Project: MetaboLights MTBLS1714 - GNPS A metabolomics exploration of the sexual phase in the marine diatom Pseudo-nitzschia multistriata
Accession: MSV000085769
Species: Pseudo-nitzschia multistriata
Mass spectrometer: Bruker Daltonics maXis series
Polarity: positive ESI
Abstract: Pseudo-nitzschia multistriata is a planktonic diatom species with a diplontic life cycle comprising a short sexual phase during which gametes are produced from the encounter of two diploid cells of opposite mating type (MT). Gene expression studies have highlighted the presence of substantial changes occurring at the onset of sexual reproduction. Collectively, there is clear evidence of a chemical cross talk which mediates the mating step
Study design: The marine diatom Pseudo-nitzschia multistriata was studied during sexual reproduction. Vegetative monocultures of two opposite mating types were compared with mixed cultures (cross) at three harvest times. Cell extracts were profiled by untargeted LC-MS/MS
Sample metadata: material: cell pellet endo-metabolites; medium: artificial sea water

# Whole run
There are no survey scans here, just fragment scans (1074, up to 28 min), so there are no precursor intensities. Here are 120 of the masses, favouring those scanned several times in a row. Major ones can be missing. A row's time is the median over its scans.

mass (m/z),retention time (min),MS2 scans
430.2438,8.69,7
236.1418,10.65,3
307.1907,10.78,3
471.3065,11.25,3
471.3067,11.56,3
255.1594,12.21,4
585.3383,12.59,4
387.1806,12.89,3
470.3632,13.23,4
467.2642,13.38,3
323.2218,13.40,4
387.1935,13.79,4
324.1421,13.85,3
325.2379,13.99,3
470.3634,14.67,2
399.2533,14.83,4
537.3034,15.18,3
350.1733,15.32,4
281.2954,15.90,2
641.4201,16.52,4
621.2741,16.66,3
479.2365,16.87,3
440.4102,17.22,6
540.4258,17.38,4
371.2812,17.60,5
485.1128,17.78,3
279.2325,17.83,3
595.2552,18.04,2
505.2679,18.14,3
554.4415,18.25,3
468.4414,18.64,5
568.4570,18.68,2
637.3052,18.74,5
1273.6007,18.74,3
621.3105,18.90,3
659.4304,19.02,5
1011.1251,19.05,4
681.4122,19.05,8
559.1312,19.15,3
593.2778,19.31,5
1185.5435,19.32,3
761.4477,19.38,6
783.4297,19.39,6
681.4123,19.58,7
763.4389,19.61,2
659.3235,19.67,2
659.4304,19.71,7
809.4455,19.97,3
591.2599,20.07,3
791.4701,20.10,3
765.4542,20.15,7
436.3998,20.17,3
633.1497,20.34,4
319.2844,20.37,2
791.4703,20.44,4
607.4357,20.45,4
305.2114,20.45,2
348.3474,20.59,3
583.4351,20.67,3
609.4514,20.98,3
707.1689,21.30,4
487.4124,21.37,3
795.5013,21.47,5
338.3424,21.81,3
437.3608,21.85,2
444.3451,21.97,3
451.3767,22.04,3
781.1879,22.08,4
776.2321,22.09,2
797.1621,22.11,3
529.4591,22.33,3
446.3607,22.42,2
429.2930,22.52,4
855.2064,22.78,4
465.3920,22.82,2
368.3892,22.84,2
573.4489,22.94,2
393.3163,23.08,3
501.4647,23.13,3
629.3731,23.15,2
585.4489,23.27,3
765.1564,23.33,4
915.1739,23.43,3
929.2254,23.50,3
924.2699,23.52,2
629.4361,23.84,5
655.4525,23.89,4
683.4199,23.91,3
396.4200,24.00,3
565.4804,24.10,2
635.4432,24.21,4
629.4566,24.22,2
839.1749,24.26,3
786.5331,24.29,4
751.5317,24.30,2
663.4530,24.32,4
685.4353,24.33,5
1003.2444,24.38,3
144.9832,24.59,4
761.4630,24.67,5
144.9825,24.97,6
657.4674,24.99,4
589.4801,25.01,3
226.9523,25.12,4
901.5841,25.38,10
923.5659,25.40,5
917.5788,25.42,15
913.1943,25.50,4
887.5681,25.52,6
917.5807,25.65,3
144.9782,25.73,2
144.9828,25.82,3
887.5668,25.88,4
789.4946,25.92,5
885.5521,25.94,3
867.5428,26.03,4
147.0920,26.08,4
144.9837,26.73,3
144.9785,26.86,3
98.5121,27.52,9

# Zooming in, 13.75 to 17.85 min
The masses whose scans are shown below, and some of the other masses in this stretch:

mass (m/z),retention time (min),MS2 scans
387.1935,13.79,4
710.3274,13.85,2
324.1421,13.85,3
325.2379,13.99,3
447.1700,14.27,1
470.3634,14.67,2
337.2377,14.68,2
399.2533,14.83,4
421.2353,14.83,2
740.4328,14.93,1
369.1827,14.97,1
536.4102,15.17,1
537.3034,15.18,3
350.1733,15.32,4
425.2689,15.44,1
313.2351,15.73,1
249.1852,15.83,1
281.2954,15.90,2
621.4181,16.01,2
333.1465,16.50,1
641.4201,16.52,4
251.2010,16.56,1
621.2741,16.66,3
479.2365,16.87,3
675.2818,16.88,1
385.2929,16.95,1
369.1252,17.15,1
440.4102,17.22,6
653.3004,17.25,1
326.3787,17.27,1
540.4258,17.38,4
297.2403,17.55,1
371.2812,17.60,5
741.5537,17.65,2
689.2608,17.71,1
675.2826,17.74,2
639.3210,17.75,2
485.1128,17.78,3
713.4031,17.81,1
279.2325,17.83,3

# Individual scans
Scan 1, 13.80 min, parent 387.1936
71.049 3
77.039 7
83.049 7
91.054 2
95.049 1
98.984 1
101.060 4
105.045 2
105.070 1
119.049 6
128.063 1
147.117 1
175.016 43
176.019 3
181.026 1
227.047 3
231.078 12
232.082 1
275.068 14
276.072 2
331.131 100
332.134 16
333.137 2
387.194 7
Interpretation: Ion formula probably C21H27N2O5+. This scan alone may not settle the call.

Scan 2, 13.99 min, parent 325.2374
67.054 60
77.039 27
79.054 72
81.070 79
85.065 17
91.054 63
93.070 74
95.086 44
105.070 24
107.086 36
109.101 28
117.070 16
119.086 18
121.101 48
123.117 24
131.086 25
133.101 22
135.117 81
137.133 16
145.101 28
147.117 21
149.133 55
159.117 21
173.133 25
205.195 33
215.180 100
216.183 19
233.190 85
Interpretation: Likely the lipid MG 16:3 (C19H32O4, [M+H]+). (p = 0.87).
Peak assignments: m/z 233.190 C16H25O+ | m/z 215.180 C16H23+ | m/z 205.195 C15H25+ | m/z 173.133 C13H17+ | m/z 159.117 C12H15+ | m/z 149.133 C11H17+ | m/z 147.117 C11H15+ | m/z 145.101 C11H13+ | m/z 137.133 C10H17+ | m/z 135.117 C10H15+ | m/z 133.101 C10H13+ | m/z 131.086 C10H11+ | m/z 123.117 C9H15+ | m/z 121.101 C9H13+ | m/z 119.086 C9H11+ | m/z 117.070 C9H9+ | m/z 109.101 C8H13+ | m/z 107.086 C8H11+ | m/z 105.070 C8H9+ | m/z 95.086 C7H11+ | m/z 93.070 C7H9+ | m/z 91.054 C7H7+ | m/z 85.065 C5H9O+ | m/z 81.070 C6H9+ | m/z 79.054 C6H7+ | m/z 77.039 C6H5+ | m/z 67.054 C5H7+

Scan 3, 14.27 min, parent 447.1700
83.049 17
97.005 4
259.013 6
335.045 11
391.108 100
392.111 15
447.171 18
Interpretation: Mass differences fit C4H8 to 391.108. Ranked ion formulas (unconfirmed): C20H33O7P2+, score 0.23; C29H23N2O3+, score 0.16. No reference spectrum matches.

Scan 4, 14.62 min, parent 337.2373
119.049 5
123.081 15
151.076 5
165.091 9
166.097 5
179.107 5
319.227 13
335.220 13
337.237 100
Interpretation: Likely formula C20H32O4 ([M+H]+, ion C20H33O4+). (p = 0.87).
Peak assignments: m/z 337.237 C20H33O4+ (precursor) | m/z 319.227 C20H31O3+ | m/z 179.107 C11H15O2+ | m/z 165.091 C10H13O2+ | m/z 151.076 C9H11O2+ | m/z 123.081 C8H11O+ | m/z 119.049 C8H7O+

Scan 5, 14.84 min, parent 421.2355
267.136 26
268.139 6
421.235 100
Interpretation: Likely formula C25H34O4 ([M+Na]+, ion C25H34NaO4+). (p = 0.71).
Peak assignments: m/z 421.235 C25H34NaO4+ (precursor) | m/z 267.136 C16H20NaO2+

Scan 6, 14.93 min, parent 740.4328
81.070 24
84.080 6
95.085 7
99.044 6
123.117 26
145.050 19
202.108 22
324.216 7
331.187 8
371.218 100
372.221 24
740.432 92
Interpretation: Fragments with one fitting formula: 145.050 C6H9O4+, 123.117 C9H15+, 95.085 C7H11+, 84.080 C5H10N+, 81.070 C6H9+. Formula: undetermined. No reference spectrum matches.

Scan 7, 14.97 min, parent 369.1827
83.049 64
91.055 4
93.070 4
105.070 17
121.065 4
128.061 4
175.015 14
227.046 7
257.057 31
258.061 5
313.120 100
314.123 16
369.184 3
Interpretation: Ion formula probably C21H25N2O4+. (p = 0.73).
Peak assignments: m/z 369.184 C21H25N2O4+ (precursor) | m/z 313.120 C17H17N2O4+ | m/z 227.046 C12H7N2O3+ | m/z 105.070 C8H9+ | m/z 91.055 C7H7+ | m/z 83.049 C5H7O+

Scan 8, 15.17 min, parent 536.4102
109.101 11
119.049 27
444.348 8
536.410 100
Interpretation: Ion formula probably C35H54NO3+. (p = 0.79).
Peak assignments: m/z 536.410 C35H54NO3+ (precursor) | m/z 444.348 C28H46NO3+ | m/z 119.049 C8H7O+ | m/z 109.101 C8H13+

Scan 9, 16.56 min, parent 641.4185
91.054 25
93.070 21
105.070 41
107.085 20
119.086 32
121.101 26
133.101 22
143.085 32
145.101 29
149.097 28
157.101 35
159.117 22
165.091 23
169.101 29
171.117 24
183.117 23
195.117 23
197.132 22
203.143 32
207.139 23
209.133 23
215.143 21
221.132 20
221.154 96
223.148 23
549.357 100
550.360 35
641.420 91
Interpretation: Ion formula probably C42H57O5+. This scan alone may not settle the call. (p = 0.75).
Possible structures for C42H58O6 [M+H-H2O]+ (probability): Fucoxanthin, CC(=O)OC1CC(C)(C)C(=C=CC(C)=CC=CC(C)=CC=CC=C(C)C=CC=C(C)C(=O)CC23OC2(C)CC(O)CC3(C)C)C(C)(O)C1 (0.16) | not listed (0.84)
Peak assignments: m/z 641.420 C42H57O5+ (precursor) | m/z 549.357 C35H49O5+ | m/z 223.148 C17H19+ | m/z 221.154 C14H21O2+ | m/z 221.132 C17H17+ | m/z 215.143 C15H19O+ | m/z 209.133 C16H17+ | m/z 207.139 C13H19O2+ | m/z 203.143 C14H19O+ | m/z 197.132 C15H17+ | m/z 195.117 C15H15+ | m/z 183.117 C14H15+ | m/z 171.117 C13H15+ | m/z 169.101 C13H13+ | m/z 165.091 C10H13O2+ | m/z 159.117 C12H15+ | m/z 157.101 C12H13+ | m/z 149.097 C10H13O+ | m/z 145.101 C11H13+ | m/z 143.085 C11H11+ | m/z 133.101 C10H13+ | m/z 121.101 C9H13+ | m/z 119.086 C9H11+ | m/z 107.085 C8H11+ | m/z 105.070 C8H9+ | m/z 93.070 C7H9+ | m/z 91.054 C7H7+

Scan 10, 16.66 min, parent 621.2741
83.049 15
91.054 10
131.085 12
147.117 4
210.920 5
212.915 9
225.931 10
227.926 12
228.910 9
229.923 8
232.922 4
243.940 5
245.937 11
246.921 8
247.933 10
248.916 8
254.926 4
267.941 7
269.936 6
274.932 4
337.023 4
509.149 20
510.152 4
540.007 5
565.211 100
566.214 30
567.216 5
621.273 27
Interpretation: Mass differences fit C4H8 to 565.211. Fragments with one fitting formula: 131.085 C10H11+, 91.054 C7H7+. Formula: undetermined. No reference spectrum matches.

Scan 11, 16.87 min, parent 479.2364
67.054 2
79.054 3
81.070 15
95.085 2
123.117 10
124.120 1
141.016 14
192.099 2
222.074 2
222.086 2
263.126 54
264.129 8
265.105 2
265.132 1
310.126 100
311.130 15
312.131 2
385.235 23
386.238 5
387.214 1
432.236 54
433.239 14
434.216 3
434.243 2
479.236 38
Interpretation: Likely formula C22H36N2O8 ([M+Na]+, ion C22H36N2NaO8+). (p = 0.89). Likely class: Prenol lipids.
Peak assignments: m/z 479.236 C22H36N2NaO8+ (precursor) | m/z 385.235 C19H33N2O6+ | m/z 310.126 C13H21NNaO6+ | m/z 263.126 C13H20NaO4+ | m/z 141.016 C4H6NaO4+ | m/z 123.117 C9H15+ | m/z 81.070 C6H9+

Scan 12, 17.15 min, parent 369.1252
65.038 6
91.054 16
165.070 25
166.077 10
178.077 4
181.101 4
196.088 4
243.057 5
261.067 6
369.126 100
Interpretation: Likely formula C21H21O4P ([M+H]+, ion C21H22O4P+). (p = 0.95). Likely class: Organic phosphoric acids and derivatives.
Possible structures for C21H21O4P [M+H]+ (probability): Tris(4-methylphenyl) phosphate, Cc1ccc(OP(=O)(Oc2ccc(C)cc2)Oc2ccc(C)cc2)cc1 (0.23) | Tri-o-tolyl phosphate, Cc1ccccc1OP(=O)(Oc1ccccc1C)Oc1ccccc1C (0.16) | Tri-m-Tolyl Phosphate, Cc1cccc(OP(=O)(Oc2cccc(C)c2)Oc2cccc(C)c2)c1 (0.16) | not listed (0.45)
Peak assignments: m/z 369.126 C21H22O4P+ (precursor) | m/z 261.067 C14H14O3P+ | m/z 196.088 C14H12O+• | m/z 181.101 C14H13+ | m/z 165.070 C13H9+ | m/z 91.054 C7H7+ | m/z 65.038 C5H5+

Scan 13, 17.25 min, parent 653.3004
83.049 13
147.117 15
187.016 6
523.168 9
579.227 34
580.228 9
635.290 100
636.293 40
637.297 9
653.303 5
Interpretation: Mass differences fit H2O to 635.290. Fragments with one fitting formula: 147.117 C11H15+, 83.049 C5H7O+. Formula: undetermined. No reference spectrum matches.

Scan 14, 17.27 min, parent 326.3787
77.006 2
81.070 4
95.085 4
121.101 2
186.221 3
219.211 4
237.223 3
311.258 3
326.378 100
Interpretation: Ion formula probably C22H48N+.

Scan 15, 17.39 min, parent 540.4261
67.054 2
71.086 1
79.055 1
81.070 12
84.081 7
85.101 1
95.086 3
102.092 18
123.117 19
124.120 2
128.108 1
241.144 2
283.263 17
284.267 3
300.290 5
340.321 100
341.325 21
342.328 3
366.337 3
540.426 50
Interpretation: Likely formula C31H57NO6 ([M+H]+, ion C31H58NO6+). (p = 0.80). Likely class: Fatty Acyls.
Possible structures for C31H57NO6 [M+H]+ (probability): CCCCCCCCCCCCCCCC(=O)OCCN1C(C)(C)CC(OC(=O)CCC(=O)O)CC1(C)C (in silico) (0.23) | not listed (0.77)
Peak assignments: m/z 540.426 C31H58NO6+ (precursor) | m/z 340.321 C21H42NO2+ | m/z 300.290 C18H38NO2+ | m/z 283.263 C18H35O2+ | m/z 123.117 C9H15+ | m/z 102.092 C5H12NO+ | m/z 84.081 C5H10N+ | m/z 81.070 C6H9+

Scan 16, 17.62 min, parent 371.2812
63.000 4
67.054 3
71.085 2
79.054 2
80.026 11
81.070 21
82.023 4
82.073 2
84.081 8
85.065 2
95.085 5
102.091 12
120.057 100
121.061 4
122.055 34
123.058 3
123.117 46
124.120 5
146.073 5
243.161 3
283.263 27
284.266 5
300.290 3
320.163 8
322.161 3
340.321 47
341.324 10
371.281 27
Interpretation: Fragments with one fitting formula: 123.117 C9H15+, 102.091 C5H12NO+, 84.081 C5H10N+, 81.070 C6H9+. Formula: undetermined. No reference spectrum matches.

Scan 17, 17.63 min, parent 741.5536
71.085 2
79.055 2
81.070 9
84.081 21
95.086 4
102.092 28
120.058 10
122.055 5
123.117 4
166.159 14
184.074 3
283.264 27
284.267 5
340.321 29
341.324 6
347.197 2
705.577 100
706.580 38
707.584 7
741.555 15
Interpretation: Mass differences fit HCl to 705.577. Fragments with one fitting formula: 166.159 C11H20N+, 102.092 C5H12NO+, 84.081 C5H10N+, 81.070 C6H9+. Possible markers: 84.081 (lysine or pipecolate immonium). Formula: undetermined. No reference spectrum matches.

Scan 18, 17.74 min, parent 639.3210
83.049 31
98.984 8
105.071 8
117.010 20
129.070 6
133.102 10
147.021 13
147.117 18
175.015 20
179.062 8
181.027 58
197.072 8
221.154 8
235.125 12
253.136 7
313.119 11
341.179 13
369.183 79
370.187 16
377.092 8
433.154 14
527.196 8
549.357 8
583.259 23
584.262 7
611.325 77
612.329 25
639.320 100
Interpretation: Mass differences fit CO to 611.325, C4H8 to 583.259. Fragments with one fitting formula: 147.117 C11H15+, 133.102 C10H13+, 129.070 C10H9+, 105.071 C8H9+, 83.049 C5H7O+. Formula: undetermined. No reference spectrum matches.

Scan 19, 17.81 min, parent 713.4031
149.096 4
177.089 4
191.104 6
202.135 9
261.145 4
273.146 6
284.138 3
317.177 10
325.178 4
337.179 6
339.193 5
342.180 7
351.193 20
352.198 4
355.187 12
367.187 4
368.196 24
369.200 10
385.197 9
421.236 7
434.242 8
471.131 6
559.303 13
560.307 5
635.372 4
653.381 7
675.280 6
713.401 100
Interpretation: Ion formula probably C42H58NaO8+. (p = 0.88).
Peak assignments: m/z 713.401 C42H58NaO8+ (precursor) | m/z 653.381 C40H54NaO6+ | m/z 559.303 C33H44NaO6+ | m/z 434.242 C26H35NaO4+• | m/z 368.196 C21H29NaO4+• | m/z 367.187 C21H28NaO4+ | m/z 355.187 C20H28NaO4+ | m/z 351.193 C21H28NaO3+ | m/z 342.180 C19H27NaO4+• | m/z 339.193 C20H28NaO3+ | m/z 325.178 C19H26NaO3+ | m/z 284.138 C16H21NaO3+• | m/z 273.146 C15H22NaO3+ | m/z 261.145 C14H22NaO3+ | m/z 202.135 C14H18O+• | m/z 191.104 C10H16NaO2+ | m/z 177.089 C9H14NaO2+ | m/z 149.096 C10H13O+

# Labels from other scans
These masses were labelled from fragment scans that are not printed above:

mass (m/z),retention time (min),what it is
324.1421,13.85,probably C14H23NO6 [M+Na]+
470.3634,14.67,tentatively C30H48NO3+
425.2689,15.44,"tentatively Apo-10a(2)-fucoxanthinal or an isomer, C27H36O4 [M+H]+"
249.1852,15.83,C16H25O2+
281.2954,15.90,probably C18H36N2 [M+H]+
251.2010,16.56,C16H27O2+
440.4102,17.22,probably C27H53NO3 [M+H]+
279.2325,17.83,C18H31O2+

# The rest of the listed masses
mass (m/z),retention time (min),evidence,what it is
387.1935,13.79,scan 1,tentatively C21H27N2O5+
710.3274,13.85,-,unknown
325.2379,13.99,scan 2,"likely MG 16:3, C19H32O4 [M+H]+"
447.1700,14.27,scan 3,unknown
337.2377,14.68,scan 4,probably C20H32O4 [M+H]+
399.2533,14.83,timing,probably [M+H]+ of the molecule that gives 421.2353 (C25H34O4)
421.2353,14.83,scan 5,probably C25H34O4 [M+Na]+
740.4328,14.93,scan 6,unknown
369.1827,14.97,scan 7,tentatively C21H25N2O4+
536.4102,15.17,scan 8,tentatively C35H54NO3+
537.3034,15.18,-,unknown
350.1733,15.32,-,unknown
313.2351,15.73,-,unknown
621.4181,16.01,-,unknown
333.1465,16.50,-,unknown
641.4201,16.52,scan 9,tentatively C42H57O5+
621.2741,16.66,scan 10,unknown
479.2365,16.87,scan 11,probably C22H36N2O8 [M+Na]+
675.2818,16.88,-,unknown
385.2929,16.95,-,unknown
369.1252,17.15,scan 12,probably C21H21O4P [M+H]+
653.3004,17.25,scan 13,unknown
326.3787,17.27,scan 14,tentatively C22H48N+
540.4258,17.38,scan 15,probably C31H57NO6 [M+H]+
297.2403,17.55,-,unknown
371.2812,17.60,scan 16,unknown
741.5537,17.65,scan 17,unknown
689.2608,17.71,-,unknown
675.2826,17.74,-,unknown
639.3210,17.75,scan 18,unknown
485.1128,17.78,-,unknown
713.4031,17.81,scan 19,tentatively C42H58NaO8+

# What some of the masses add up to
- At 14.83 min, 2 masses probably come from one molecule, C25H34O4: 421.2353 [M+Na]+ and 399.2533 [M+H]+.